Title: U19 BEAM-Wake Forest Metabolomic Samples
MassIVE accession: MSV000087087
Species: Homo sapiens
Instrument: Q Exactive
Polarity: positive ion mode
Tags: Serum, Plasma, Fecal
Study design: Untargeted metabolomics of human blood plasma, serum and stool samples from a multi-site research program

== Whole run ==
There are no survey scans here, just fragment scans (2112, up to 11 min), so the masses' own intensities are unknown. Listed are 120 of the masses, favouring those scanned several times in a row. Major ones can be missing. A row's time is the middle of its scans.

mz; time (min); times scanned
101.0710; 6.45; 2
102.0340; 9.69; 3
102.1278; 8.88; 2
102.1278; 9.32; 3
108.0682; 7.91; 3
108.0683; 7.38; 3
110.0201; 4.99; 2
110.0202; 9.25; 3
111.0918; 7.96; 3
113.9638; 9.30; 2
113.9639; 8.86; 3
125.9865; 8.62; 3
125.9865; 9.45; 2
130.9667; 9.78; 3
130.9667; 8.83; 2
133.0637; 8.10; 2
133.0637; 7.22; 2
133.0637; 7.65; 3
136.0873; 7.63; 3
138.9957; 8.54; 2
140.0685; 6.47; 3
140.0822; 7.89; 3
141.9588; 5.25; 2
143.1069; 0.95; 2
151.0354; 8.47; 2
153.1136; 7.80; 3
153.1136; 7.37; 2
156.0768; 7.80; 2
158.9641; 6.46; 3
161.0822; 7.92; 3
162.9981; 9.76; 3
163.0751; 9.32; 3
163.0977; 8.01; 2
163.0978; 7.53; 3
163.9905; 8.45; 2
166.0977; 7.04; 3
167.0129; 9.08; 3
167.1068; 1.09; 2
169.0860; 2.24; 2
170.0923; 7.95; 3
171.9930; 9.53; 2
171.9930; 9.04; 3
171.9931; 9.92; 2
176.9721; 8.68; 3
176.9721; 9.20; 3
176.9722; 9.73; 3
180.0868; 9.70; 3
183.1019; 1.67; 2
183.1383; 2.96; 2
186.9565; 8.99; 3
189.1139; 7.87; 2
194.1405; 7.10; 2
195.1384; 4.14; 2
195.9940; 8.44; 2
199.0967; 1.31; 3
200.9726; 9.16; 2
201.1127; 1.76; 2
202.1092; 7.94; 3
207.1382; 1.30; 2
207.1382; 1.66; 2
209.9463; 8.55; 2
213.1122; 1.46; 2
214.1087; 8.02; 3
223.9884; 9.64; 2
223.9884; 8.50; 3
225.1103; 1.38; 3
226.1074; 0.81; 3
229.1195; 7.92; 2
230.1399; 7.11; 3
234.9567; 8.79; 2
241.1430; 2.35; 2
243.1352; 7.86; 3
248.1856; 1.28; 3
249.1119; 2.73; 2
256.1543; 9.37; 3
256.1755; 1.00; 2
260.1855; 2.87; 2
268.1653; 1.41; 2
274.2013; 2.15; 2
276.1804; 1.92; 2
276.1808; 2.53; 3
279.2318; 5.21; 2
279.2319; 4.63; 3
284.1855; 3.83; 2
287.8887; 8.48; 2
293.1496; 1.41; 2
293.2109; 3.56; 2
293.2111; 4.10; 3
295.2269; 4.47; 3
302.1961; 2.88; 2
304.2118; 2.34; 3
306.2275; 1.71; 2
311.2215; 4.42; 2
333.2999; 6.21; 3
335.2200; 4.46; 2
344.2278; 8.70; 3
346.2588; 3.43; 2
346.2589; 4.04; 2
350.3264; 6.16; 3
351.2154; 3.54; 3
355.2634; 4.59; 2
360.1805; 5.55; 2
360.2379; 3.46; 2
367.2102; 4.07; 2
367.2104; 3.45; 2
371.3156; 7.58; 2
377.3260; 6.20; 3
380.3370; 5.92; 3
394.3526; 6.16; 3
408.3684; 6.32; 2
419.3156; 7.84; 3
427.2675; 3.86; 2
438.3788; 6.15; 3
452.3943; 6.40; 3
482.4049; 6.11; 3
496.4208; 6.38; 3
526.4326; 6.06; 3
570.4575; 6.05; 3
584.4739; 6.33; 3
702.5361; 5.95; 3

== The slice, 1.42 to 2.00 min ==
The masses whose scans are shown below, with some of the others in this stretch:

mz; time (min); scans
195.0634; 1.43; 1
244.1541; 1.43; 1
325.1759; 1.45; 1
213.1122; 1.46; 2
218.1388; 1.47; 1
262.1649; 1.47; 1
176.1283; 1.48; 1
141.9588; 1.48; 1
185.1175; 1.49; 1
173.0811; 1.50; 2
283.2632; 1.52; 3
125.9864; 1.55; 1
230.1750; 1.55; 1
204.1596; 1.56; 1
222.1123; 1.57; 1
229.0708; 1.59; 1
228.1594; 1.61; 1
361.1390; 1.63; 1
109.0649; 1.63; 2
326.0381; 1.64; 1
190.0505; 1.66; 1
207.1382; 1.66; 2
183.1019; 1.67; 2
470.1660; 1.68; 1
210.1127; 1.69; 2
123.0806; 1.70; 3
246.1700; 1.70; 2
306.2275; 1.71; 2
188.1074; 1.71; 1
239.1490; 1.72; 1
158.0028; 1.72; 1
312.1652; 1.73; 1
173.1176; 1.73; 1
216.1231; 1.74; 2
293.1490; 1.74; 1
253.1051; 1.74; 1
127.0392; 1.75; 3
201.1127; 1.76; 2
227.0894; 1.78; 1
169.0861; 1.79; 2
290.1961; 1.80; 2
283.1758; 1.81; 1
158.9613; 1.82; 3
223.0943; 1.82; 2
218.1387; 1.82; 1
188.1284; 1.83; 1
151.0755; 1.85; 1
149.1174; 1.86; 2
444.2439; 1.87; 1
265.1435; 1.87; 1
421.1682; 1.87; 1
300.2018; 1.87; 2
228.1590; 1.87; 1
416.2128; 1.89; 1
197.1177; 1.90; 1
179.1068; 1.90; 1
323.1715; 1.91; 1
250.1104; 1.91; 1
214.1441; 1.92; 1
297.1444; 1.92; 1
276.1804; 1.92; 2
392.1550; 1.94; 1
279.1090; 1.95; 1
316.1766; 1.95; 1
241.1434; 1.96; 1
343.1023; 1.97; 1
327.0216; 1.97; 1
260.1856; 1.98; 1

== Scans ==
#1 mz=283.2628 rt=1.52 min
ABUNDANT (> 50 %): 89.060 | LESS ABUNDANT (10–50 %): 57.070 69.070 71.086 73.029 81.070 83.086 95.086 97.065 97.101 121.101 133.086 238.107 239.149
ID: Ion C18H35O2+, likely [M+H]+ of C18H34O2; structure open. Estimated probability 0.84.
Peak assignments:
57.070 C4H9+
69.070 C5H9+
71.086 C5H11+
73.029 C3H5O2+
81.070 C6H9+
83.086 C6H11+
95.086 C7H11+ loss of C11H24O2
97.065 C6H9O+ loss of C12H26O
97.101 C7H13+ loss of C11H22O2
121.101 C9H13+

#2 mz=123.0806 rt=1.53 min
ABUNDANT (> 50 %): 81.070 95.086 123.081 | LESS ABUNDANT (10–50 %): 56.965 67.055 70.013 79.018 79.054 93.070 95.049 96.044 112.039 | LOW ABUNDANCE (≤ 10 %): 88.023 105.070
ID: Ion C8H11O+, likely [M+H]+ of C8H10O; structure open. Estimated probability 0.85.
Peak assignments:
67.055 C5H7+ loss of C3H4O
79.018 C5H3O+ loss of C3H8
79.054 C6H7+ loss of C2H4O
81.070 C6H9+ loss of C2H2O
93.070 C7H9+ loss of CH2O
95.049 C6H7O+ loss of C2H4
95.086 C7H11+ loss of CO
105.070 C8H9+ loss of H2O
123.081 C8H11O+ (precursor)

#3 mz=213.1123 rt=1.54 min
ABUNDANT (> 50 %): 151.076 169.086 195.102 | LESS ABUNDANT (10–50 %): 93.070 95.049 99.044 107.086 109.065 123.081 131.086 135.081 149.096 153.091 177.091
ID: The ion is C11H17O4+. A better scan would help confirm this. Estimated probability 0.98.
Peak assignments:
93.070 C7H9+ loss of C4H8O4
95.049 C6H7O+ loss of C5H10O3
99.044 C5H7O2+ loss of C6H10O2
107.086 C8H11+ loss of C3H6O4
109.065 C7H9O+ loss of C4H8O3
123.081 C8H11O+ loss of C3H6O3
131.086 C10H11+
135.081 C9H11O+ loss of C2H6O3
149.096 C10H13O+ loss of CH2O2 + H2O
151.076 C9H11O2+ loss of C2H6O2
153.091 C9H13O2+ loss of C2H4O2
169.086 C9H13O3+ loss of C2H4O
177.091 C11H13O2+ loss of 2 H2O
195.102 C11H15O3+ loss of H2O

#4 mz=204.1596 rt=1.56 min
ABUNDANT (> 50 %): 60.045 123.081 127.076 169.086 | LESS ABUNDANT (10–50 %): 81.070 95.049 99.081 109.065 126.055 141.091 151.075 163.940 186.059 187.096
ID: The ion is C10H22NO3+. A better scan would help confirm this. Estimated probability 0.96.
Peak assignments:
81.070 C6H9+
95.049 C6H7O+
99.081 C6H11O+ loss of C4H11NO2
109.065 C7H9O+
123.081 C8H11O+
127.076 C7H11O2+
141.091 C8H13O2+

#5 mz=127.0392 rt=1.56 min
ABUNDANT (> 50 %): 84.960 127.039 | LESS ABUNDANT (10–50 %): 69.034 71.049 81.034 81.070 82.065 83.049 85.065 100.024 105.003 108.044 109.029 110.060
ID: Best ion formula, uncertain: C6H7O3+. A better scan would help confirm this. Much of the strong signal is not assigned to this ion.

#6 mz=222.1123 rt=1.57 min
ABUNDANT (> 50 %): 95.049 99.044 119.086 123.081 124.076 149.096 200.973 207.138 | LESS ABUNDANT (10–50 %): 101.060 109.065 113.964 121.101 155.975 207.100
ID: Ion C12H16NO3+, likely [M+H]+ of C12H15NO3; structure open. Estimated probability 0.74.
Peak assignments:
95.049 C6H7O+ loss of C6H9NO2
99.044 C5H7O2+ loss of C7H9NO
101.060 C5H9O2+ loss of C7H7NO
109.065 C7H9O+ loss of C5H7NO2
119.086 C9H11+ loss of C3H5NO3
121.101 C9H13+ loss of C3H3NO3
123.081 C8H11O+ loss of C4H5NO2
124.076 C7H10NO+ loss of C5H6O2
149.096 C10H13O+ loss of C2H3NO2
Possible structures for C12H15NO3 [M+H]+ (probability):
Metaxalone, Cc1cc(C)cc(OCC2CN=C(O)O2)c1 (22%)
not listed (78%)

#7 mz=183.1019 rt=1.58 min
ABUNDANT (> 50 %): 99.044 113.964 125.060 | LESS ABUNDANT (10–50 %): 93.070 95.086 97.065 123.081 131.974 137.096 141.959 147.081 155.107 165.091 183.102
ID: Ion C10H15O3+, likely [M+H]+ of C10H14O3; structure open. Estimated probability 0.85.
Peak assignments:
93.070 C7H9+ loss of C3H6O3
95.086 C7H11+ loss of C3H4O3
97.065 C6H9O+ loss of C4H6O2
99.044 C5H7O2+ loss of C5H8O
123.081 C8H11O+ loss of C2H4O2
125.060 C7H9O2+ loss of C3H6O
137.096 C9H13O+ loss of CH2O2
147.081 C10H11O+ loss of 2 H2O
155.107 C9H15O2+ loss of CO
165.091 C10H13O2+ loss of H2O
183.102 C10H15O3+ (precursor)

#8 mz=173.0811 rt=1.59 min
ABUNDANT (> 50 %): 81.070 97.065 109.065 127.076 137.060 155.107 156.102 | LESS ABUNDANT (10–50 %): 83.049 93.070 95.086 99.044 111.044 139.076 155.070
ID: Ion C8H13O4+, likely [M+H]+ of C8H12O4; structure open. Estimated probability 0.74.
Peak assignments:
81.070 C6H9+ loss of C2H4O4
83.049 C5H7O+ loss of C3H6O3
93.070 C7H9+ loss of CH4O4
95.086 C7H11+ loss of CH2O4
97.065 C6H9O+ loss of C2H4O3
99.044 C5H7O2+ loss of C3H6O2
109.065 C7H9O+ loss of CH2O2 + H2O
111.044 C6H7O2+ loss of C2H6O2
127.076 C7H11O2+ loss of CH2O2
137.060 C8H9O2+ loss of 2 H2O
155.070 C8H11O3+ loss of H2O

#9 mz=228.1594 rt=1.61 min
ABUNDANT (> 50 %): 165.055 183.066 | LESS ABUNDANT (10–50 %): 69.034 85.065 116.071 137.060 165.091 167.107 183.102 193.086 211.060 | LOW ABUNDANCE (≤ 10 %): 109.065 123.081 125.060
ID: Ion C12H22NO3+, likely [M+NH4]+ of C12H18O3; structure open. Much of the strong signal is not assigned to this ion.

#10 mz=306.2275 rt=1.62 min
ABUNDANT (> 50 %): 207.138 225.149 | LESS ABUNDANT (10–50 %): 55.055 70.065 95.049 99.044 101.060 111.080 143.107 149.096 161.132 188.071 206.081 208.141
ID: Ion C15H32NO5+, likely [M+NH4]+ of C15H28O5; structure open. Estimated probability 0.77.
Peak assignments:
55.055 C4H7+
95.049 C6H7O+
99.044 C5H7O2+
101.060 C5H9O2+
111.080 C7H11O+
143.107 C8H15O2+ loss of C7H17NO3
149.096 C10H13O+
161.132 C12H17+
207.138 C13H19O2+
225.149 C13H21O3+

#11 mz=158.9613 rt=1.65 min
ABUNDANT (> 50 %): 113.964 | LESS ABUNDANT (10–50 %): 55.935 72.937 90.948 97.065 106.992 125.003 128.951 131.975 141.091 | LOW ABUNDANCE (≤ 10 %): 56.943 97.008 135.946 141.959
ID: Likely salt cluster ion. Estimated probability 0.80.

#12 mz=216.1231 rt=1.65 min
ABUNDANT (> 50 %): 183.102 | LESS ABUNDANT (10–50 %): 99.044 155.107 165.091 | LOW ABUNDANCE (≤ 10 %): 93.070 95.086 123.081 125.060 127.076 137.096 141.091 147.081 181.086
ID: The ion is C10H18NO4+.

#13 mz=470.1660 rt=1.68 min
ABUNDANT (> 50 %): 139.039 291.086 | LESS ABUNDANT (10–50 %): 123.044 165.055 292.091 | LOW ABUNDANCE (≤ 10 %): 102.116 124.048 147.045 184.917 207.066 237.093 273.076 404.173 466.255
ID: [M+NH4]+ of C21H24O11; a weak lead is Catechin 7-O-glucopyranoside, OCC1OC(Oc2cc(O)c3c(c2)OC(c2ccc(O)c(O)c2)C(O)C3)C(O)C(O)C1O or something close to it. Estimated probability 0.53. Class: Flavonoids.
Peak assignments:
123.044 C7H7O2+
139.039 C7H7O3+
147.045 C9H7O2+
165.055 C9H9O3+
207.066 C11H11O4+
273.076 C15H13O5+ loss of C6H15NO6
291.086 C15H15O6+ loss of C6H13NO5
Possible structures for C21H24O11 [M+NH4]+ (probability):
Catechin 7-O-glucopyranoside, OCC1OC(Oc2cc(O)c3c(c2)OC(c2ccc(O)c(O)c2)C(O)C3)C(O)C(O)C1O (38%)
Catechin 3-O-glucose, OCC1OC(OC2Cc3c(O)cc(O)cc3OC2c2ccc(O)c(O)c2)C(O)C(O)C1O (11%)
Catechin-5-O-glucoside, OCC1OC(Oc2cc(O)cc3c2CC(O)C(c2ccc(O)c(O)c2)O3)C(O)C(O)C1O (10%)
Catechin 3'-glucoside, OCC1OC(Oc2cc(C3Oc4cc(O)cc(O)c4CC3O)ccc2O)C(O)C(O)C1O (4%)
Catechin 4'-O-glucopyranoside, OCC1OC(Oc2ccc(C3Oc4cc(O)cc(O)c4CC3O)cc2O)C(O)C(O)C1O (4%)
not listed (33%)

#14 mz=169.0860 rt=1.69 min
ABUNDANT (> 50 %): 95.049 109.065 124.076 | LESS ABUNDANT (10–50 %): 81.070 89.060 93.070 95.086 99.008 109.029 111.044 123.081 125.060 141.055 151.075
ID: Ion C9H13O3+, likely [M+H]+ of C9H12O3; structure open. Estimated probability 0.95.
Peak assignments:
81.070 C6H9+ loss of C3H4O3
89.060 C4H9O2+ loss of C5H4O
93.070 C7H9+ loss of C2H4O3
95.049 C6H7O+ loss of C3H6O2
95.086 C7H11+ loss of C2H2O3
99.008 C4H3O3+ loss of C5H10
109.029 C6H5O2+ loss of C3H8O
109.065 C7H9O+ loss of C2H4O2
111.044 C6H7O2+ loss of C3H6O
123.081 C8H11O+ loss of CH2O2
125.060 C7H9O2+ loss of C2H4O
141.055 C7H9O3+ loss of C2H4
151.075 C9H11O2+ loss of H2O

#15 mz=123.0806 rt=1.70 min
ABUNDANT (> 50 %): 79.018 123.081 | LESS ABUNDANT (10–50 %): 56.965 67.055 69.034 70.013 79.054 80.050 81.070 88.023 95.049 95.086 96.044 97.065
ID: Ion C8H11O+, likely [M+H]+ of C8H10O; structure open. Estimated probability 0.84.
Peak assignments:
67.055 C5H7+ loss of C3H4O
69.034 C4H5O+ loss of C4H6
79.018 C5H3O+ loss of C3H8
79.054 C6H7+ loss of C2H4O
81.070 C6H9+ loss of C2H2O
95.049 C6H7O+ loss of C2H4
95.086 C7H11+ loss of CO
97.065 C6H9O+ loss of C2H2
123.081 C8H11O+ (precursor)

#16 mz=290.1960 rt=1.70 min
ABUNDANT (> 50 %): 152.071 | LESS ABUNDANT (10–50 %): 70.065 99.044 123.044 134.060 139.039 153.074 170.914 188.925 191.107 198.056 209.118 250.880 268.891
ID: Best ion formula, uncertain: C14H28NO5+. A better scan would help confirm this. Estimated probability 0.79.
Peak assignments:
70.065 C4H8N+
99.044 C5H7O2+ loss of C9H21NO3
123.044 C7H7O2+
134.060 C8H8NO+
139.039 C7H7O3+
152.071 C8H10NO2+
191.107 C12H15O2+
209.118 C12H17O3+

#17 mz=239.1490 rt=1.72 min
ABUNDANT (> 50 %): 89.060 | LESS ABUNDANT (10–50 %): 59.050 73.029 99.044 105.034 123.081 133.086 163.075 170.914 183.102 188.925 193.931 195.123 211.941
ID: Best ion formula, uncertain: C10H23O6+. Estimated probability 0.60.
Peak assignments:
59.050 C3H7O+ loss of C7H16O5
73.029 C3H5O2+
89.060 C4H9O2+ loss of C6H14O4
99.044 C5H7O2+
105.034 C7H5O+
123.081 C8H11O+
133.086 C6H13O3+ loss of C4H10O3
195.123 C8H19O5+ loss of C2H4O
Possible structures for C10H22O6 [M+H]+ (probability):
pentaethylene glycol, OCCOCCOCCOCCOCCO (43%)
not listed (57%)

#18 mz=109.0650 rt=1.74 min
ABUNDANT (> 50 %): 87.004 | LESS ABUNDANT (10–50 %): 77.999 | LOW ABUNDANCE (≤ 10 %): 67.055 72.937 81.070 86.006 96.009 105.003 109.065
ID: Best ion formula, uncertain: C7H9O+. May be an in-source fragment. Much of the strong signal is not assigned to this ion.

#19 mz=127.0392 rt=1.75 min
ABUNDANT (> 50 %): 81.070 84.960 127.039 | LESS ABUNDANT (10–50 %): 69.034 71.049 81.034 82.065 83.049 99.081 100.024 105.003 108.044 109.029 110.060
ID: Best ion formula, uncertain: C6H7O3+. A better scan would help confirm this. Much of the strong signal is not assigned to this ion.

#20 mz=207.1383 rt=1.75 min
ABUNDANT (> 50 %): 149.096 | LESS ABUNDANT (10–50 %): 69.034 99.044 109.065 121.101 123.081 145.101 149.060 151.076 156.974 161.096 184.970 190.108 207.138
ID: Ion C13H19O2+, likely [M+H]+ of C13H18O2; structure open. Estimated probability 0.82.
Peak assignments:
69.034 C4H5O+ loss of C9H14O
99.044 C5H7O2+ loss of C8H12
109.065 C7H9O+ loss of C6H10O
121.101 C9H13+ loss of C4H6O2
123.081 C8H11O+ loss of C5H8O
145.101 C11H13+ loss of C2H6O2
149.060 C9H9O2+ loss of C4H10
149.096 C10H13O+ loss of C3H6O
151.076 C9H11O2+ loss of C4H8
161.096 C11H13O+ loss of C2H6O
207.138 C13H19O2+ (precursor)

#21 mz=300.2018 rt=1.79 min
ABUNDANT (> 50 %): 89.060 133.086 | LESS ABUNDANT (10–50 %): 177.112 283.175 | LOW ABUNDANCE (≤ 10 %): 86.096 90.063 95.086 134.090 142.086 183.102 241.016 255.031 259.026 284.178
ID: Likely Hexaethylene glycol, OCCOCCOCCOCCOCCOCCO or a close isomer (C12H26O7, [M+NH4]+). Estimated probability 0.79. Class: Organooxygen compounds.
Peak assignments:
89.060 C4H9O2+
133.086 C6H13O3+
183.102 C10H15O3+
283.175 C12H27O7+ loss of NH3
Possible structures for C12H26O7 [M+NH4]+ (probability):
Hexaethylene glycol, OCCOCCOCCOCCOCCOCCO (44%)
not listed (56%)

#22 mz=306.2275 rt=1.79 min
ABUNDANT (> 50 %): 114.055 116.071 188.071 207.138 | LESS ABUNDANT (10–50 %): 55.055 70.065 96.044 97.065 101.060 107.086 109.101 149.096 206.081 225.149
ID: The ion is C15H32NO5+. A better scan would help confirm this. Estimated probability 0.92.
Peak assignments:
55.055 C4H7+
97.065 C6H9O+
101.060 C5H9O2+
107.086 C8H11+
109.101 C8H13+
149.096 C10H13O+
207.138 C13H19O2+
225.149 C13H21O3+

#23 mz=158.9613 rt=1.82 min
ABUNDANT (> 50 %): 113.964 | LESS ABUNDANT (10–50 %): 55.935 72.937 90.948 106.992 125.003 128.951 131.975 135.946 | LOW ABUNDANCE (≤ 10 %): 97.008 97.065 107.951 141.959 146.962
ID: Likely salt cluster ion. Estimated probability 0.80.

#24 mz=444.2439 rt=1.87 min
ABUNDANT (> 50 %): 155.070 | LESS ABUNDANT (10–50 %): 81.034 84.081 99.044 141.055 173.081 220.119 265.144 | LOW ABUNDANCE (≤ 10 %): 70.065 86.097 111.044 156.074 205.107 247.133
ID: The ion is C18H38NO11+. Estimated probability 0.98. Class: Organooxygen compounds.
Peak assignments:
81.034 C5H5O+
99.044 C5H7O2+
111.044 C6H7O2+
141.055 C7H9O3+
155.070 C8H11O3+
173.081 C8H13O4+
205.107 C9H17O5+
220.119 C9H18NO5+
265.144 C15H21O4+

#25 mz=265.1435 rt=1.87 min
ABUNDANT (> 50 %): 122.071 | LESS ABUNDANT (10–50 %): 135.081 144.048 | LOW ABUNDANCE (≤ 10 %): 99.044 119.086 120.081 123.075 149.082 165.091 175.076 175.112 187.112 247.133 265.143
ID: The ion is C15H21O4+.

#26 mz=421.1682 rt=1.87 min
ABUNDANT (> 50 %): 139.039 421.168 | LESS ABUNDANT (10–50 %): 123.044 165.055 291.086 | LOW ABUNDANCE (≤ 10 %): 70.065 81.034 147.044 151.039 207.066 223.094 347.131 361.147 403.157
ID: Ion C16H30NaO11+, likely [M+Na]+ of C16H30O11; structure open. Estimated probability 0.82. Class: Organooxygen compounds. This ion alone may not settle the call.
Peak assignments:
81.034 C5H5O+
123.044 C7H7O2+
139.039 C7H7O3+
147.044 C9H7O2+
151.039 C8H7O3+
165.055 C9H9O3+
207.066 C11H11O4+
223.094 C10H16NaO4+ loss of C6H14O7
347.131 C13H24NaO9+ loss of C3H6O2
361.147 C14H26NaO9+ loss of C2H4O2
403.157 C16H28NaO10+ loss of H2O
421.168 C16H30NaO11+ (precursor)

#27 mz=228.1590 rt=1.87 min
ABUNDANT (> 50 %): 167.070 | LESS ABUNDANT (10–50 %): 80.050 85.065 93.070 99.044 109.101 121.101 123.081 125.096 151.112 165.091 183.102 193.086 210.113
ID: Best ion formula, uncertain: C12H22NO3+. Estimated probability 0.86.
Peak assignments:
85.065 C5H9O+ loss of C7H13NO2
93.070 C7H9+ loss of C5H13NO3
99.044 C5H7O2+ loss of C7H15NO
109.101 C8H13+ loss of C4H9NO3
121.101 C9H13+ loss of C3H9NO3
123.081 C8H11O+ loss of C4H11NO2
125.096 C8H13O+ loss of C4H9NO2
151.112 C10H15O+ loss of C2H7NO2
165.091 C10H13O2+
183.102 C10H15O3+ loss of C2H7N

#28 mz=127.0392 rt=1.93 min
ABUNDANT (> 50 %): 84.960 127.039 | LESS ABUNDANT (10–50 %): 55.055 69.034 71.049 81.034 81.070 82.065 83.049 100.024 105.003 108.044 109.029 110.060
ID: Best ion formula, uncertain: C6H7O3+. A better scan would help confirm this.

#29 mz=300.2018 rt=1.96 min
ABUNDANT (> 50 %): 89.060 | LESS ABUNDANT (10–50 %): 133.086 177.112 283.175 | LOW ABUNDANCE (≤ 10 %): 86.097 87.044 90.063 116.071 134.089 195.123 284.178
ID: Likely Hexaethylene glycol, OCCOCCOCCOCCOCCOCCO (C12H26O7, [M+NH4]+). Estimated probability 0.71. Class: Organooxygen compounds.
Peak assignments:
89.060 C4H9O2+ (*CCOCCO)
133.086 C6H13O3+ (*CCOCCOCCO)
283.175 C12H27O7+ loss of NH3
Possible structures for C12H26O7 [M+NH4]+ (probability):
Hexaethylene glycol, OCCOCCOCCOCCOCCOCCO (71%)
not listed (29%)

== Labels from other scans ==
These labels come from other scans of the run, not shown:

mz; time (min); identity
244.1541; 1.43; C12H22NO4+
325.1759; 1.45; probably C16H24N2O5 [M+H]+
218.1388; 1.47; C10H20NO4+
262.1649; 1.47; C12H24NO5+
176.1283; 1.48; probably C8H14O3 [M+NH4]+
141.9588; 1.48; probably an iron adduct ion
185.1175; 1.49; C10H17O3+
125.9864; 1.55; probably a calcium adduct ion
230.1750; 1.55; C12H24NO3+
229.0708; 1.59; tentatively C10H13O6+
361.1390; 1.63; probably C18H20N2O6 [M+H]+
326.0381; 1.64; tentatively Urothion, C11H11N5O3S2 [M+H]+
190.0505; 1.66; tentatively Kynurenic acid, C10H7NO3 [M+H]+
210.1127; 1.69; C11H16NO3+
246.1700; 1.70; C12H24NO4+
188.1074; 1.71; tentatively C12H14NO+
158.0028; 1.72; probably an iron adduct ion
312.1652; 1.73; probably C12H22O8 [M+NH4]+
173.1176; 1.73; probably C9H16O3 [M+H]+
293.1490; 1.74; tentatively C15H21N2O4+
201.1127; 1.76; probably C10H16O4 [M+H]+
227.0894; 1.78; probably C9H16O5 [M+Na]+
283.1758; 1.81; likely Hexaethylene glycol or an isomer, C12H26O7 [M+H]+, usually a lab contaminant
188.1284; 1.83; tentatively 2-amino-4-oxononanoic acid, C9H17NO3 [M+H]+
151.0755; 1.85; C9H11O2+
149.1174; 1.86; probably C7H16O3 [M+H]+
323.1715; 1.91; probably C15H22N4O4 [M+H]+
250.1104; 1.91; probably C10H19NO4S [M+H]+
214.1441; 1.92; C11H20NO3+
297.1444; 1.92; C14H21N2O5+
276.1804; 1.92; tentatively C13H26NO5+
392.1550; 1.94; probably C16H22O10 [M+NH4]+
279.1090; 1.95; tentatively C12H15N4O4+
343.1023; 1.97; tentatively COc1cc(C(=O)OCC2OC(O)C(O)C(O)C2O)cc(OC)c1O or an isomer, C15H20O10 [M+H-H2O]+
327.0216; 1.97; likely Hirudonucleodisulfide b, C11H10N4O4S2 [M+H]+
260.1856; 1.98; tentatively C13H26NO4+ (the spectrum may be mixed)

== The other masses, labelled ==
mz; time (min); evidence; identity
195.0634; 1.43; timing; probably [M+Na]+ of the molecule that gives 173.0811 (C8H12O4)
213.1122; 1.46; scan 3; probably C11H17O4+
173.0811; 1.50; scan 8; probably C8H12O4 [M+H]+
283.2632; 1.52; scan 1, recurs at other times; probably C18H34O2 [M+H]+ (perhaps background, or a peak's tail)
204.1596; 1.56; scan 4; probably C10H22NO3+
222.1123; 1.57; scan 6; probably C12H15NO3 [M+H]+
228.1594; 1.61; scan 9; probably C12H18O3 [M+NH4]+ (the spectrum may be mixed)
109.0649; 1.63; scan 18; tentatively C7H9O+ (the spectrum may be mixed)
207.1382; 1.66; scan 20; probably C13H18O2 [M+H]+
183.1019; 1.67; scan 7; probably C10H14O3 [M+H]+
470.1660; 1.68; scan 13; tentatively Catechin 7-O-glucopyranoside or an isomer, C21H24O11 [M+NH4]+
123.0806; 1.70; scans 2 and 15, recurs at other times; probably C8H10O [M+H]+ (perhaps background, or a peak's tail)
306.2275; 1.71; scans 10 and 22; probably C15H28O5 [M+NH4]+
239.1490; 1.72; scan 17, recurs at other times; tentatively C10H23O6+ (perhaps background, or a peak's tail)
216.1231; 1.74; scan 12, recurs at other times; probably C10H18NO4+ (perhaps background, or a peak's tail)
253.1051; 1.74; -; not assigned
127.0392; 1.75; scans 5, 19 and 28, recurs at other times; tentatively C6H7O3+ (the spectrum may be mixed) (perhaps background, or a peak's tail)
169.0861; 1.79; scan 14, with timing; probably [M+H-2H2O]+ of the molecule that gives 227.0894 (C9H16O5)
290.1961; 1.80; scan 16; tentatively C14H28NO5+
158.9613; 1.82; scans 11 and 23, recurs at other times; probably a salt cluster ion (perhaps background, or a peak's tail)
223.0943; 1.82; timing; probably [M+Na]+ of the molecule that gives 201.1127 (C10H16O4)
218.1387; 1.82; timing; probably [M+NH4]+ of the molecule that gives 201.1127 (C10H16O4)
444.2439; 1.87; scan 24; C18H38NO11+
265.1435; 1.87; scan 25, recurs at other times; probably C15H21O4+ (perhaps background, or a peak's tail)
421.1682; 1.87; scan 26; probably C16H30O11 [M+Na]+
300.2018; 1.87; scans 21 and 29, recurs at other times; likely Hexaethylene glycol or an isomer, C12H26O7 [M+NH4]+, usually a lab contaminant (perhaps background, or a peak's tail)
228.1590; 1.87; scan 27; tentatively C12H22NO3+
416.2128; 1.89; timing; probably [M+NH4]+ of the molecule that gives 421.1682 (C16H30O11)
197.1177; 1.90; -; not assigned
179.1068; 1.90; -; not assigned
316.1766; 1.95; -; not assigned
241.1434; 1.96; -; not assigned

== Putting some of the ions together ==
- At 1.50 min, 2 masses probably come from one molecule, C8H12O4: 173.0811 [M+H]+ and 195.0634 [M+Na]+.
- At 1.76 min, 3 masses probably come from one molecule, C10H16O4: 201.1127 [M+H]+, 223.0943 [M+Na]+ and 218.1387 [M+NH4]+.
- At 1.78 min, 2 masses probably come from one molecule, C9H16O5: 227.0894 [M+Na]+ and 169.0861 [M+H-2H2O]+.
- At 1.87 min, 2 masses probably come from one molecule, C16H30O11: 421.1682 [M+Na]+ and 416.2128 [M+NH4]+.